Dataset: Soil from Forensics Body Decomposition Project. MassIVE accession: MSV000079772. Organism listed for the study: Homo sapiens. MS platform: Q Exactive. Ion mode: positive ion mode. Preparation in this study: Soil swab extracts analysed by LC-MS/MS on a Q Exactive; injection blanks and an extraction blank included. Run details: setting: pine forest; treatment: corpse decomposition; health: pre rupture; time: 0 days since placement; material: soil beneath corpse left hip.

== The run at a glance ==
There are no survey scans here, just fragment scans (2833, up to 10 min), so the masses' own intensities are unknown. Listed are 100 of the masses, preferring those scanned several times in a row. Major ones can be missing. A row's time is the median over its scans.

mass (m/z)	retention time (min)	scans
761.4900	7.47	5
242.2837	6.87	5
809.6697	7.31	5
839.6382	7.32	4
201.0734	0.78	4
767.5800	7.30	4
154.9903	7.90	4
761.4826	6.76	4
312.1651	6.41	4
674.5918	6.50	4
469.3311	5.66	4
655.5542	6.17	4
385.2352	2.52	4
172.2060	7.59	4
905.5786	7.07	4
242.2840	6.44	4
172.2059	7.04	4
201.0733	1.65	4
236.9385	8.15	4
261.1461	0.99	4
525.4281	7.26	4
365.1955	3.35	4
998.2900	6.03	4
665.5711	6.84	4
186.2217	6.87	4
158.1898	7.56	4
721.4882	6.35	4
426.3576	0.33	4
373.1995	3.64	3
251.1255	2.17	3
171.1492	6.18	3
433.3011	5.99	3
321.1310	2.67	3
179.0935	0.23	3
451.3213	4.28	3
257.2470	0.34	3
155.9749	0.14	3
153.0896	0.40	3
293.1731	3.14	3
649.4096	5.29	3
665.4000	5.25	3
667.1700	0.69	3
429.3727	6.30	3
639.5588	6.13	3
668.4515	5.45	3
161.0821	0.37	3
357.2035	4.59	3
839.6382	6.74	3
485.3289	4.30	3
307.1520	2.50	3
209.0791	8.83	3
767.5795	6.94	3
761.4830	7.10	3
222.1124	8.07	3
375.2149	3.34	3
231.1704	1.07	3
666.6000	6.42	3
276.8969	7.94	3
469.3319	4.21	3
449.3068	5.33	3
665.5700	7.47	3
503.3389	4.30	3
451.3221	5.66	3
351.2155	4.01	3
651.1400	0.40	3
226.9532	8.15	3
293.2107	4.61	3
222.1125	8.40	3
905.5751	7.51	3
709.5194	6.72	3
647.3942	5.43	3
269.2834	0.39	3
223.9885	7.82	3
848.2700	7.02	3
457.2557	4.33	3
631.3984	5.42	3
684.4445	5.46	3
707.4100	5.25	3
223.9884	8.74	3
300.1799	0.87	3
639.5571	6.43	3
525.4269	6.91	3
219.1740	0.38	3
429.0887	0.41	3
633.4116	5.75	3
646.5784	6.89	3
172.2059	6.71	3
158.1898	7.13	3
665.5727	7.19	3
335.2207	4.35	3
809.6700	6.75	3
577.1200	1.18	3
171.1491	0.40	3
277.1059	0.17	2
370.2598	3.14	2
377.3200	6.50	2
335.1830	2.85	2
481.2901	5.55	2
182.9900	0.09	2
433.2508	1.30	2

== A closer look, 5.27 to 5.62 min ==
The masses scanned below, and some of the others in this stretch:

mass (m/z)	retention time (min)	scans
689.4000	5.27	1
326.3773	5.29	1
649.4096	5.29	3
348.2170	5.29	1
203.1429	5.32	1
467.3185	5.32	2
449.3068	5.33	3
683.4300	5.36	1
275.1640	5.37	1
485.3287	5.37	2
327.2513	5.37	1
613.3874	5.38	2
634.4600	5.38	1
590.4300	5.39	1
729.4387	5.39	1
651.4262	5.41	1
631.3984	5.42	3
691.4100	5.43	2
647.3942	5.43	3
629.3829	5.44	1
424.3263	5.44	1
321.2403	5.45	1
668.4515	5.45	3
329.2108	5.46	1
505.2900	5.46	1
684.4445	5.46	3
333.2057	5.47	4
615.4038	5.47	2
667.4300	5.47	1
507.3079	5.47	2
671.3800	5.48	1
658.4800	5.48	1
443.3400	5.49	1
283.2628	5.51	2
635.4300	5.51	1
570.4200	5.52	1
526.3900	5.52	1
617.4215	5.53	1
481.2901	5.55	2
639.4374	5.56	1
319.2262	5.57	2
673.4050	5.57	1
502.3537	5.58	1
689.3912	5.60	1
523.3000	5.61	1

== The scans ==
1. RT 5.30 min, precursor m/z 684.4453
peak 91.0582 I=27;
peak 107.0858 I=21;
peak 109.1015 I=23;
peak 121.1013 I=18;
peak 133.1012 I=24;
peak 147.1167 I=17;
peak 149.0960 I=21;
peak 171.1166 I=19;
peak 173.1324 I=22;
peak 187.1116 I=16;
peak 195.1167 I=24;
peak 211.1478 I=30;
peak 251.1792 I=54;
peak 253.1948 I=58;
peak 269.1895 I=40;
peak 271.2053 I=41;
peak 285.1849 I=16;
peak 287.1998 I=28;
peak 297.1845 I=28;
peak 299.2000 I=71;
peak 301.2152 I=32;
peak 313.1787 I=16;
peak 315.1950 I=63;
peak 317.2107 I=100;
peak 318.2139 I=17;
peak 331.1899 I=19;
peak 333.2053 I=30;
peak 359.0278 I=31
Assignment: Formula candidates: C40H62NO8+ 0.33. By mass alone: 173.1324 C13H17+, 171.1166 C13H15+, 147.1167 C11H15+, 109.1015 C8H13+, 107.0858 C8H11+.

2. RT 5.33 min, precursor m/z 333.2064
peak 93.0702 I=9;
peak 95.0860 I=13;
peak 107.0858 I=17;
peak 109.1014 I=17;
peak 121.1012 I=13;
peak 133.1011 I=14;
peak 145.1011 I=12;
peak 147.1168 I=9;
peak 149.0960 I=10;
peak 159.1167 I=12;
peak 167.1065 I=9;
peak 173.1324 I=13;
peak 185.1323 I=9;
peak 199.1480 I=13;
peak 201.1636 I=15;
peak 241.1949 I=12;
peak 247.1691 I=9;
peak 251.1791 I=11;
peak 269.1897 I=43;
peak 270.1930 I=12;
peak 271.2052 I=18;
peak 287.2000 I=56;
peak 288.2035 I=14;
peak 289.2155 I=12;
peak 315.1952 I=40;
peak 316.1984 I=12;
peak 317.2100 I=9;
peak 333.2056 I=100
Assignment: The ion is C20H29O4+. Class: Prenol lipids.
Fragment ions:
  93.0702 C7H9+
  95.0860 C7H11+
  107.0858 C8H11+
  109.1014 C8H13+
  145.1011 C11H13+
  147.1168 C11H15+
  149.0960 C10H13O+
  159.1167 C12H15+
  167.1065 C10H15O2+
  173.1324 C13H17+
  185.1323 C14H17+
  199.1480 C15H19+
  201.1636 C15H21+
  241.1949 C18H25+ (loss of C2H4O4)
  247.1691 C16H23O2+ (loss of C4H6O2)
  251.1791 C19H23+
  269.1897 C19H25O+ (loss of CH2O2 + H2O)
  271.2052 C19H27O+ (loss of CH2O3)
  287.2000 C19H27O2+ (loss of CH2O2)
  289.2155 C19H29O2+ (loss of CO2)
  315.1952 C20H27O3+ (loss of H2O)
  333.2056 C20H29O4+ precursor

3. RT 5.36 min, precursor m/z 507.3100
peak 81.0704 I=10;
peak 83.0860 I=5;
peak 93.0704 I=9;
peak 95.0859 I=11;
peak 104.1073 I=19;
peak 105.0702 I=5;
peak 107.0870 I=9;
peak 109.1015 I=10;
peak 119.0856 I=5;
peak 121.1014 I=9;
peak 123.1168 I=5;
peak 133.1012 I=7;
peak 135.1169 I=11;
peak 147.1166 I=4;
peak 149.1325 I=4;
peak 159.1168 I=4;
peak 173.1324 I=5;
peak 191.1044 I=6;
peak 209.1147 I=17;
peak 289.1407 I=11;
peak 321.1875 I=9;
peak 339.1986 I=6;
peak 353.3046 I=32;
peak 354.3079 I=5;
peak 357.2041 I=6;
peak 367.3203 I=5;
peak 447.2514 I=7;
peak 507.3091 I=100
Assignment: Tentative composition C30H44NaO5+. This ion alone may not settle the call.
Fragment ions:
  81.0704 C6H9+
  83.0860 C6H11+
  93.0704 C7H9+
  95.0859 C7H11+
  105.0702 C8H9+
  109.1015 C8H13+
  119.0856 C9H11+
  123.1168 C9H15+
  135.1169 C10H15+
  147.1166 C11H15+
  149.1325 C11H17+
  159.1168 C12H15+
  173.1324 C13H17+
  191.1044 C10H16NaO2+
  209.1147 C10H18NaO3+
  289.1407 C15H22NaO4+
  357.2041 C20H30NaO4+
  447.2514 C27H36NaO4+ (loss of C3H8O)
  507.3091 C30H44NaO5+ precursor

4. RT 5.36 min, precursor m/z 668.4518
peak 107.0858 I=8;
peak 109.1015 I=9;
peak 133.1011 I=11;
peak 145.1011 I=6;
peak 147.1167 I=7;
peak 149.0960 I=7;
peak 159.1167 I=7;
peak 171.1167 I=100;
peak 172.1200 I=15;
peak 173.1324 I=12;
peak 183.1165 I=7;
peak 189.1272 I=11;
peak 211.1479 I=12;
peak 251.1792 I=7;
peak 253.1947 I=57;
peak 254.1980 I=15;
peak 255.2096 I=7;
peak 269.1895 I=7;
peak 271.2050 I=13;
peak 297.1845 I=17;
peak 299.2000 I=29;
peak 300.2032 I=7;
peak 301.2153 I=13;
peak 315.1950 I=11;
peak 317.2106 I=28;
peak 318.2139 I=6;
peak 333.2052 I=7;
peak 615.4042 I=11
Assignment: Formula candidates: C40H62NO7+ 0.64. The first would be C40H61NO7 as [M+H]+. Under C40H62NO7+: fragments: 615.4042 C40H55O5+, 333.2052 C20H29O4+, 317.2106 C20H29O3+, 315.1950 C20H27O3+, 301.2153 C20H29O2+, 299.2000 C20H27O2+, 297.1845 C20H25O2+, 271.2050 C19H27O+, 269.1895 C19H25O+, 255.2096 C19H27+, 253.1947 C19H25+, 251.1792 C19H23+, 211.1479 C16H19+, 189.1272 C13H17O+, 183.1165 C14H15+, 173.1324 C13H17+, 171.1167 C13H15+, 159.1167 C12H15+, 149.0960 C10H13O+, 147.1167 C11H15+, 145.1011 C11H13+, 109.1015 C8H13+, 107.0858 C8H11+.

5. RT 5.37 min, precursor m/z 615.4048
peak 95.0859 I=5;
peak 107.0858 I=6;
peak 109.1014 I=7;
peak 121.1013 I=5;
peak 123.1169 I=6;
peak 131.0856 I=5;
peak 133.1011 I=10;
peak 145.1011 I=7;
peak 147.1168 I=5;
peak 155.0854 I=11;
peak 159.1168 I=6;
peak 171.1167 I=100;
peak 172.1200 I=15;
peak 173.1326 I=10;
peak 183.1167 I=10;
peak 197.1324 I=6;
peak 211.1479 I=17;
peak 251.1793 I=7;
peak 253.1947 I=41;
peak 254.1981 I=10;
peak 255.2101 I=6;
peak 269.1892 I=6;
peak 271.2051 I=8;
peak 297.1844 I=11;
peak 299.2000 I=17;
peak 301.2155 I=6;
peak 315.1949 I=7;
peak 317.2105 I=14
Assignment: Tentative composition C40H55O5+.
Fragment ions:
  95.0859 C7H11+
  107.0858 C8H11+
  109.1014 C8H13+
  123.1169 C9H15+
  131.0856 C10H11+
  145.1011 C11H13+
  147.1168 C11H15+
  155.0854 C12H11+
  159.1168 C12H15+
  171.1167 C13H15+
  173.1326 C13H17+
  183.1167 C14H15+
  197.1324 C15H17+
  211.1479 C16H19+
  251.1793 C19H23+
  253.1947 C19H25+
  255.2101 C19H27+
  269.1892 C19H25O+
  271.2051 C19H27O+
  297.1844 C20H25O2+
  299.2000 C20H27O2+
  301.2155 C20H29O2+
  315.1949 C20H27O3+
  317.2105 C20H29O3+

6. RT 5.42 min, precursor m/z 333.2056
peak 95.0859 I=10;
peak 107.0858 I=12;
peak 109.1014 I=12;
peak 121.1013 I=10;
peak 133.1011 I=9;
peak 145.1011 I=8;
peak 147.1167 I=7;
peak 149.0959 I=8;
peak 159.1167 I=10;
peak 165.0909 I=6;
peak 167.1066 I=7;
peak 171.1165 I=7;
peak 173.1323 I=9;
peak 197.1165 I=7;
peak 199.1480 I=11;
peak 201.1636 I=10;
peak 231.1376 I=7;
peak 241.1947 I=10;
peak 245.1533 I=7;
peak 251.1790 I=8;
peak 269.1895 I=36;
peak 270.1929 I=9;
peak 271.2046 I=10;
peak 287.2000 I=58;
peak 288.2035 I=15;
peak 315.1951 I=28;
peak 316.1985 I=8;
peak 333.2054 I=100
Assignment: The ion is C20H29O4+.
Fragment ions:
  95.0859 C7H11+
  107.0858 C8H11+
  109.1014 C8H13+
  145.1011 C11H13+
  147.1167 C11H15+
  149.0959 C10H13O+
  159.1167 C12H15+
  165.0909 C10H13O2+
  167.1066 C10H15O2+
  171.1165 C13H15+
  173.1323 C13H17+
  197.1165 C11H17O3+
  199.1480 C15H19+
  201.1636 C15H21+
  231.1376 C15H19O2+
  241.1947 C18H25+ (loss of C2H4O4)
  245.1533 C16H21O2+ (loss of C4H8O2)
  251.1790 C19H23+
  269.1895 C19H25O+ (loss of CH2O2 + H2O)
  271.2046 C19H27O+ (loss of CH2O3)
  287.2000 C19H27O2+ (loss of CH2O2)
  315.1951 C20H27O3+ (loss of H2O)
  333.2054 C20H29O4+ precursor

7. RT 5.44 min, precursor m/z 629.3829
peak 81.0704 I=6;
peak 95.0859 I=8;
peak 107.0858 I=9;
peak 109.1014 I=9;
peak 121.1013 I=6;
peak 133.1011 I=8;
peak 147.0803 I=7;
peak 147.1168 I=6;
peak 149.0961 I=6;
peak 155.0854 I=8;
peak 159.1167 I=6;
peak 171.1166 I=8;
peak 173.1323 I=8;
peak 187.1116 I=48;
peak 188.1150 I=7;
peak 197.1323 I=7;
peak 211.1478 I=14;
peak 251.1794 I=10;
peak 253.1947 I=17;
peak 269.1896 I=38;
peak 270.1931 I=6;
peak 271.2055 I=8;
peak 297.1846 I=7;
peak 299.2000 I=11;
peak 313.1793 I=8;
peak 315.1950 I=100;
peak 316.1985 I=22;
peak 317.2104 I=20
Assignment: Tentative composition C40H53O6+.
Fragment ions:
  81.0704 C6H9+
  95.0859 C7H11+
  107.0858 C8H11+
  109.1014 C8H13+
  147.0803 C10H11O+
  147.1168 C11H15+
  149.0961 C10H13O+
  155.0854 C12H11+
  159.1167 C12H15+
  171.1166 C13H15+
  173.1323 C13H17+
  187.1116 C13H15O+
  197.1323 C15H17+
  211.1478 C16H19+
  251.1794 C19H23+
  253.1947 C19H25+
  269.1896 C19H25O+
  271.2055 C19H27O+
  297.1846 C20H25O2+
  299.2000 C20H27O2+
  313.1793 C20H25O3+
  315.1950 C20H27O3+
  317.2104 C20H29O3+

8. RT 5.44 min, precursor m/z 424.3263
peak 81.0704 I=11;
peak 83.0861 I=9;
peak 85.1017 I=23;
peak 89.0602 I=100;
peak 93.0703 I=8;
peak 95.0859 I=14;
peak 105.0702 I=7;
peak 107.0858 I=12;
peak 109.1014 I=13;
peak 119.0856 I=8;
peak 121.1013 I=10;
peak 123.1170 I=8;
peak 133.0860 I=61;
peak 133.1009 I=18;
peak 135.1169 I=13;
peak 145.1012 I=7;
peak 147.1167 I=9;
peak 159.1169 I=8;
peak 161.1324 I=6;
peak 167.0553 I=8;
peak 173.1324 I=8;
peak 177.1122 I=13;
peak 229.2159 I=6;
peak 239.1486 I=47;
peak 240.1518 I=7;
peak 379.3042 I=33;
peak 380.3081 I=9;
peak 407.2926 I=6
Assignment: Formula candidates: C21H46NO7+ 0.59. The first would be C21H42O7 as [M+NH4]+. Under C21H46NO7+: fragments: 379.3042 C20H43O6+, 239.1486 C10H23O6+, 229.2159 C14H29O2+, 177.1122 C8H17O4+, 173.1324 C13H17+, 167.0553 C5H11O6+, 161.1324 C12H17+, 159.1169 C12H15+, 147.1167 C11H15+, 145.1012 C11H13+, 135.1169 C10H15+, 123.1170 C9H15+, 119.0856 C9H11+, 109.1014 C8H13+, 107.0858 C8H11+, 105.0702 C8H9+, 95.0859 C7H11+, 93.0703 C7H9+, 89.0602 C4H9O2+, 85.1017 C6H13+, 83.0861 C6H11+, 81.0704 C6H9+. Precursor loses CH3NO to 379.3042.

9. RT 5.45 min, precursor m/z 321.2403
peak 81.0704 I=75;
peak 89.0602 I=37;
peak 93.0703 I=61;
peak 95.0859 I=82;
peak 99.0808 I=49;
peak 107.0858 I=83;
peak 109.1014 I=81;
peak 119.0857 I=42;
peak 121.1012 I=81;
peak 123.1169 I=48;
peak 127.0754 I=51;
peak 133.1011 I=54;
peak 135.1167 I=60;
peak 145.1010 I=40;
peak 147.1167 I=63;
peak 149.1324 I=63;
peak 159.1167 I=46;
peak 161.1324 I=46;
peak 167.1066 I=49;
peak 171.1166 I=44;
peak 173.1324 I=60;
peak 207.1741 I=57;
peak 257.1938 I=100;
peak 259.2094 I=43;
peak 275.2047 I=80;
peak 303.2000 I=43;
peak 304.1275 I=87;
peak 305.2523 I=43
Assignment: By mass alone: 161.1324 C12H17+, 159.1167 C12H15+, 145.1010 C11H13+, 135.1167 C10H15+, 127.0754 C7H11O2+, 123.1169 C9H15+, 119.0857 C9H11+, 109.1014 C8H13+, 107.0858 C8H11+, 99.0808 C6H11O+, 95.0859 C7H11+, 93.0703 C7H9+, 89.0602 C4H9O2+, 81.0704 C6H9+. Possible markers: 89.0602 (polyethylene glycol unit).

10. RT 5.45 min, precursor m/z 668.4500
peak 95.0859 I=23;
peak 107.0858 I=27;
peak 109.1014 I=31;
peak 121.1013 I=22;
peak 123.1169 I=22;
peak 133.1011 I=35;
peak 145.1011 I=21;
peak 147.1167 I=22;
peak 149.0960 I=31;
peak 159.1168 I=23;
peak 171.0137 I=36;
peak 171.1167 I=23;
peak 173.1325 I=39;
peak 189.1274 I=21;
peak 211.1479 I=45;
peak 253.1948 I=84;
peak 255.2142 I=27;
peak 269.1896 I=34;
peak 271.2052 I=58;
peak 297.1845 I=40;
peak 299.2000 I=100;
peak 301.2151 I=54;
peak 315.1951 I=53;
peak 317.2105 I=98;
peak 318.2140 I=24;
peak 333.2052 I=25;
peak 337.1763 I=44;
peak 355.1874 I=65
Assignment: Formula candidates: C35H62N3O9+ 0.09. By mass alone: 173.1325 C13H17+, 171.1167 C13H15+, 159.1168 C12H15+, 147.1167 C11H15+, 145.1011 C11H13+, 123.1169 C9H15+, 109.1014 C8H13+, 107.0858 C8H11+, 95.0859 C7H11+.

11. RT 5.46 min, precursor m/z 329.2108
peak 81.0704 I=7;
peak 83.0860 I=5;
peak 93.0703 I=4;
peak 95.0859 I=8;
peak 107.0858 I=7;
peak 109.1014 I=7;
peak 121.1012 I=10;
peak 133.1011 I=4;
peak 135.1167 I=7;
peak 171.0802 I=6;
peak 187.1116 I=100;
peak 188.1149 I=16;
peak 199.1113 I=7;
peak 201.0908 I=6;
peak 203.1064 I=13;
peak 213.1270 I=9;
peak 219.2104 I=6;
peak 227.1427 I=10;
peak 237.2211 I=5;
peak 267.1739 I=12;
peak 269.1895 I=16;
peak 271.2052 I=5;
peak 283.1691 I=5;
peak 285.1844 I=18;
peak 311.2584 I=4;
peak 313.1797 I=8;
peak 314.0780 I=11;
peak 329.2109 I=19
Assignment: Ion C21H29O3+, likely [M+H]+ of C21H28O3; structure open. Class: Prenol lipids.
Fragment ions:
  81.0704 C6H9+
  83.0860 C6H11+
  93.0703 C7H9+
  95.0859 C7H11+
  107.0858 C8H11+
  109.1014 C8H13+
  135.1167 C10H15+
  171.0802 C12H11O+
  187.1116 C13H15O+
  199.1113 C14H15O+
  201.0908 C13H13O2+
  203.1064 C13H15O2+
  213.1270 C15H17O+
  227.1427 C16H19O+
  267.1739 C19H23O+ (loss of C2H6O2)
  269.1895 C19H25O+ (loss of C2H4O2)
  271.2052 C19H27O+ (loss of C2H2O2)
  283.1691 C19H23O2+ (loss of C2H6O)
  285.1844 C19H25O2+ (loss of C2H4O)
  313.1797 C20H25O3+ (loss of CH4)
  329.2109 C21H29O3+ precursor
Possible structures for C21H28O3 [M+H]+ (probability):
  methyl 7-oxodehydroabietate, COC(=O)C1(C)CCCC2(C)c3ccc(C(C)C)cc3C(=O)CC12, p=0.36
  COC(=O)C1(C)CCCC2(C)c3cc(O)c(C(C)C)cc3C=CC12, p=0.06
  C=C(C)c1cc(O)cc2c1CCC1C(C)(C(=O)OC)CCCC21C, p=0.05
  none of these, p=0.53

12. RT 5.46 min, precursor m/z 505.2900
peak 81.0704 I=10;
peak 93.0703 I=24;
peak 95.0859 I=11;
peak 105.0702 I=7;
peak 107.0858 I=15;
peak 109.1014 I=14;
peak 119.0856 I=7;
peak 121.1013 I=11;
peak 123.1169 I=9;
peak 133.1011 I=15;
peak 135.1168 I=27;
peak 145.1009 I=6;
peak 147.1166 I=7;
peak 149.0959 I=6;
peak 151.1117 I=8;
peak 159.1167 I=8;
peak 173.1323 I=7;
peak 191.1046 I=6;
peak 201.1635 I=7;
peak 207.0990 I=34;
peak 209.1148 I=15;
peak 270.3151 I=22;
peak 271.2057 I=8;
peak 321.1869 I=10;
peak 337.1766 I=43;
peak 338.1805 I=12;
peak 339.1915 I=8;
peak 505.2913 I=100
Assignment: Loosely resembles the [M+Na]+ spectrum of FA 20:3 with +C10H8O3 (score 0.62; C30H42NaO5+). By mass alone: 173.1323 C13H17+, 159.1167 C12H15+, 147.1166 C11H15+, 145.1009 C11H13+, 135.1168 C10H15+, 123.1169 C9H15+, 119.0856 C9H11+, 109.1014 C8H13+, 107.0858 C8H11+, 105.0702 C8H9+, 95.0859 C7H11+, 93.0703 C7H9+, 81.0704 C6H9+.

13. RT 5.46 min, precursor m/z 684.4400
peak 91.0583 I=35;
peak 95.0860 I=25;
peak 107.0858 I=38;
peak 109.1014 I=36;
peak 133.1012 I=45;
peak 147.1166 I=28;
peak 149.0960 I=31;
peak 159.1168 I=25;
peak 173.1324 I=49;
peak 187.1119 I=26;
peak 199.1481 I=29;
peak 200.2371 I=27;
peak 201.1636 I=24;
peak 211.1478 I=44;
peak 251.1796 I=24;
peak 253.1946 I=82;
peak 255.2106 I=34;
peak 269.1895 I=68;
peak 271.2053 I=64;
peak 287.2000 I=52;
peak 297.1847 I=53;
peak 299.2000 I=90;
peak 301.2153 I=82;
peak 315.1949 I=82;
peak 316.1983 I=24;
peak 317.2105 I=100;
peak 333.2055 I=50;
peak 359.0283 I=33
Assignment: By mass alone: 173.1324 C13H17+, 159.1168 C12H15+, 147.1166 C11H15+, 109.1014 C8H13+, 107.0858 C8H11+, 95.0860 C7H11+.

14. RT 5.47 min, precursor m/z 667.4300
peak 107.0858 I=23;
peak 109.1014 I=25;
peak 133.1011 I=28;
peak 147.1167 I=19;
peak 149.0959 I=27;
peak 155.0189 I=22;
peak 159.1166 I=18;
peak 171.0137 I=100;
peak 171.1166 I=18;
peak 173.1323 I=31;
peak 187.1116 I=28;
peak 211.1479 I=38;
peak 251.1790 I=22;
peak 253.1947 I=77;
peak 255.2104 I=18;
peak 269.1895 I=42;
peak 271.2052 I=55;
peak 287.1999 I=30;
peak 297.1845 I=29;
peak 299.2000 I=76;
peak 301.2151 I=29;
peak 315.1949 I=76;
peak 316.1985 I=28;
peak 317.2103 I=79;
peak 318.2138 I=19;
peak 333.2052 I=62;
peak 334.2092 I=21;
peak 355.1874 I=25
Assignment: By mass alone: 173.1323 C13H17+, 171.1166 C13H15+, 159.1166 C12H15+, 147.1167 C11H15+, 109.1014 C8H13+, 107.0858 C8H11+.

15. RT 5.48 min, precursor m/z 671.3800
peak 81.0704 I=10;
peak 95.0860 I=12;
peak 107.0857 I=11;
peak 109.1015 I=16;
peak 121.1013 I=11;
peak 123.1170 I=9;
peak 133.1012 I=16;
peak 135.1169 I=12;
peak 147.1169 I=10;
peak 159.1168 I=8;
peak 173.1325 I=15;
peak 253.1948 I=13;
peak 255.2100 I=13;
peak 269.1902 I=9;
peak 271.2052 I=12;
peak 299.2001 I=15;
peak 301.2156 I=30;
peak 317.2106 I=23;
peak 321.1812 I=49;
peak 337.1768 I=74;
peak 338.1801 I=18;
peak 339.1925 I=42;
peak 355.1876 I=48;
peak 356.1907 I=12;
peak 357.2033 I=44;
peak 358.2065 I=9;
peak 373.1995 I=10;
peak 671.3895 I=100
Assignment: By mass alone: 173.1325 C13H17+, 159.1168 C12H15+, 147.1169 C11H15+, 135.1169 C10H15+, 123.1170 C9H15+, 109.1015 C8H13+, 107.0857 C8H11+, 95.0860 C7H11+, 81.0704 C6H9+.

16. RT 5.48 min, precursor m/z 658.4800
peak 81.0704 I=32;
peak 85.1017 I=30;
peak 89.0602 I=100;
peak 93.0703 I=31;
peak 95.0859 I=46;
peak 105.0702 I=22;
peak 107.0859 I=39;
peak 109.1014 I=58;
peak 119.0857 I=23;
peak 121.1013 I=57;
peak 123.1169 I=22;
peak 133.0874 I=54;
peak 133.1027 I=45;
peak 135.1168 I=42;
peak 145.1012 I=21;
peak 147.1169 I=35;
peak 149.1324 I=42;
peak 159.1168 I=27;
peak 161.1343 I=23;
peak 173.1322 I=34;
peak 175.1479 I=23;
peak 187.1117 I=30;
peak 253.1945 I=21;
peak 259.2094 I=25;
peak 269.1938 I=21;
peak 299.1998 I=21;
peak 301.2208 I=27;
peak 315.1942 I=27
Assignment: By mass alone: 173.1322 C13H17+, 159.1168 C12H15+, 149.1324 C11H17+, 147.1169 C11H15+, 145.1012 C11H13+, 135.1168 C10H15+, 123.1169 C9H15+, 119.0857 C9H11+, 109.1014 C8H13+, 107.0859 C8H11+, 105.0702 C8H9+, 95.0859 C7H11+, 93.0703 C7H9+, 89.0602 C4H9O2+, 85.1017 C6H13+, 81.0704 C6H9+. Possible markers: 89.0602 (polyethylene glycol unit).

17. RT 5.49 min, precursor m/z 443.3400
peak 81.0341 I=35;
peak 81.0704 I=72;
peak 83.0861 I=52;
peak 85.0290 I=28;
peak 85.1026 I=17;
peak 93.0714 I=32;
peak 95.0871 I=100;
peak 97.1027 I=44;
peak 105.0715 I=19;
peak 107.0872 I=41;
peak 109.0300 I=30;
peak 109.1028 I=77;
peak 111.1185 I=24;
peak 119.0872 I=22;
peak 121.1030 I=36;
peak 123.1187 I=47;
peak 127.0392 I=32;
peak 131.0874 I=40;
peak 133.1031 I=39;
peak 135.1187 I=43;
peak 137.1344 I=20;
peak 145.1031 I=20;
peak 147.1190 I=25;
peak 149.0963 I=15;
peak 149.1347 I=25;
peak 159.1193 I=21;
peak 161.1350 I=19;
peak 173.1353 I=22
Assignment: By mass alone: 149.0963 C10H13O+, 127.0392 C6H7O3+, 85.0290 C4H5O2+, 83.0861 C6H11+, 81.0704 C6H9+, 81.0341 C5H5O+.

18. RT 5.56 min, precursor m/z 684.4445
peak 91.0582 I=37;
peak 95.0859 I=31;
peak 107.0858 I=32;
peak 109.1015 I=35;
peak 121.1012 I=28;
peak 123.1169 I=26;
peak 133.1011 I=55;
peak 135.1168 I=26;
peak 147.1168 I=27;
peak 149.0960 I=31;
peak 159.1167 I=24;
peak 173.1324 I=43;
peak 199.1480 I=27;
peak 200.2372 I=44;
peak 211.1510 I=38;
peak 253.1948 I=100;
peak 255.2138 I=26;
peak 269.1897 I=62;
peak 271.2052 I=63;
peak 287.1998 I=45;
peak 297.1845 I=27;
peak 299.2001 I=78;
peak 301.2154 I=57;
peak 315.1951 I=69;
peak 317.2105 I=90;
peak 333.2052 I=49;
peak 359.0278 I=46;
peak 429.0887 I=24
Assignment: By mass alone: 173.1324 C13H17+, 159.1167 C12H15+, 147.1168 C11H15+, 135.1168 C10H15+, 123.1169 C9H15+, 109.1015 C8H13+, 107.0858 C8H11+, 95.0859 C7H11+.

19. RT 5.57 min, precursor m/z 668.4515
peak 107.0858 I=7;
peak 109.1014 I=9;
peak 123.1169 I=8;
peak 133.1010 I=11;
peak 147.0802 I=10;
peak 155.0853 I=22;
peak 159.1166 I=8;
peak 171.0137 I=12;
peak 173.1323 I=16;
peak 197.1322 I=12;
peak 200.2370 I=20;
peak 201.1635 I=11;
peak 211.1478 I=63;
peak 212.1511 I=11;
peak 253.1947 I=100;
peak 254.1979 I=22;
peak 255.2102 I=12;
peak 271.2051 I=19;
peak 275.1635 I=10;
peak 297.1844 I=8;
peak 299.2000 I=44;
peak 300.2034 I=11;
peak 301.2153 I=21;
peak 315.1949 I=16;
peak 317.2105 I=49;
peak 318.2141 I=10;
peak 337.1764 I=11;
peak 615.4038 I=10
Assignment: Tentative composition C40H62NO7+.
Fragment ions:
  107.0858 C8H11+
  109.1014 C8H13+
  123.1169 C9H15+
  147.0802 C10H11O+
  155.0853 C12H11+
  159.1166 C12H15+
  173.1323 C13H17+
  197.1322 C15H17+
  200.2370 C13H30N+
  201.1635 C15H21+
  211.1478 C16H19+
  253.1947 C19H25+
  255.2102 C19H27+
  271.2051 C19H27O+
  275.1635 C17H23O3+
  297.1844 C20H25O2+
  299.2000 C20H27O2+
  301.2153 C20H29O2+
  315.1949 C20H27O3+
  317.2105 C20H29O3+
  615.4038 C40H55O5+ (loss of 2 H2O + NH3)

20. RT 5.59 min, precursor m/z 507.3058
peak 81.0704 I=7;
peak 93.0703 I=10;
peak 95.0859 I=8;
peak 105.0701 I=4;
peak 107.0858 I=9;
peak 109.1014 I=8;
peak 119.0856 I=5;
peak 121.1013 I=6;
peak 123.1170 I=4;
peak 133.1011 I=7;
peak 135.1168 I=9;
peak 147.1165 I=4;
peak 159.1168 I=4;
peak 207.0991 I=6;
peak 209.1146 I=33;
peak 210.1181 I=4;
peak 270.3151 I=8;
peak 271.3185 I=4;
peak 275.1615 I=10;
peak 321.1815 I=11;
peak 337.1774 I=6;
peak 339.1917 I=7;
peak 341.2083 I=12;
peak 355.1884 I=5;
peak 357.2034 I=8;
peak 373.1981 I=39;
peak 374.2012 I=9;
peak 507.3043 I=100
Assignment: By mass alone: 159.1168 C12H15+, 147.1165 C11H15+, 135.1168 C10H15+, 123.1170 C9H15+, 119.0856 C9H11+, 109.1014 C8H13+, 107.0858 C8H11+, 105.0701 C8H9+, 95.0859 C7H11+, 93.0703 C7H9+, 81.0704 C6H9+.

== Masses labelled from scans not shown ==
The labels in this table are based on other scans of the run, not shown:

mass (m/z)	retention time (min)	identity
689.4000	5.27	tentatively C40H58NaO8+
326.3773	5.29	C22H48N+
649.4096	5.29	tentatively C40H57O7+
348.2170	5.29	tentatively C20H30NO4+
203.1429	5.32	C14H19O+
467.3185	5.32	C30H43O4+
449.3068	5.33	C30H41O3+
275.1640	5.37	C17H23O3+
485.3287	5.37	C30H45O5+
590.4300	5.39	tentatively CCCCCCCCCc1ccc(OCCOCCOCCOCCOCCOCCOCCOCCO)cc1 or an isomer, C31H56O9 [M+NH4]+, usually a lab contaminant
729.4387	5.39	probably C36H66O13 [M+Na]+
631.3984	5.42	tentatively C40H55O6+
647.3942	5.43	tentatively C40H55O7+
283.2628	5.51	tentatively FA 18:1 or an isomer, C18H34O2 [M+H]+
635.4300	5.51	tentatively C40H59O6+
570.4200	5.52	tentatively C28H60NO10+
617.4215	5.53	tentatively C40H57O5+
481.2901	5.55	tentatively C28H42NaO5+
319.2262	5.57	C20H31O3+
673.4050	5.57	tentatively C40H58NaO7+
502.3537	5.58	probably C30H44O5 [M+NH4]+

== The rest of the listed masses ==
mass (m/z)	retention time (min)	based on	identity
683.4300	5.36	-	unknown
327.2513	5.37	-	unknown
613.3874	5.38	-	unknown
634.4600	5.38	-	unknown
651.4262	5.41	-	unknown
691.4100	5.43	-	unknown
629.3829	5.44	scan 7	tentatively C40H53O6+
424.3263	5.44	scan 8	unknown
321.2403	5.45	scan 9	unknown
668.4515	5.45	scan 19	tentatively C40H62NO7+
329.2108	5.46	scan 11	probably C21H28O3 [M+H]+
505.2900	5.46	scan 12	unknown
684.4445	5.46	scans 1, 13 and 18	unknown
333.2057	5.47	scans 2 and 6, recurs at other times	C20H29O4+ (perhaps background, or a peak's tail)
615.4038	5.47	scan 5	tentatively C40H55O5+
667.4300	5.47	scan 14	unknown
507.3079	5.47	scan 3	tentatively C30H44NaO5+
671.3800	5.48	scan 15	unknown
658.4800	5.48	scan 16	unknown
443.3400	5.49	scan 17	unknown
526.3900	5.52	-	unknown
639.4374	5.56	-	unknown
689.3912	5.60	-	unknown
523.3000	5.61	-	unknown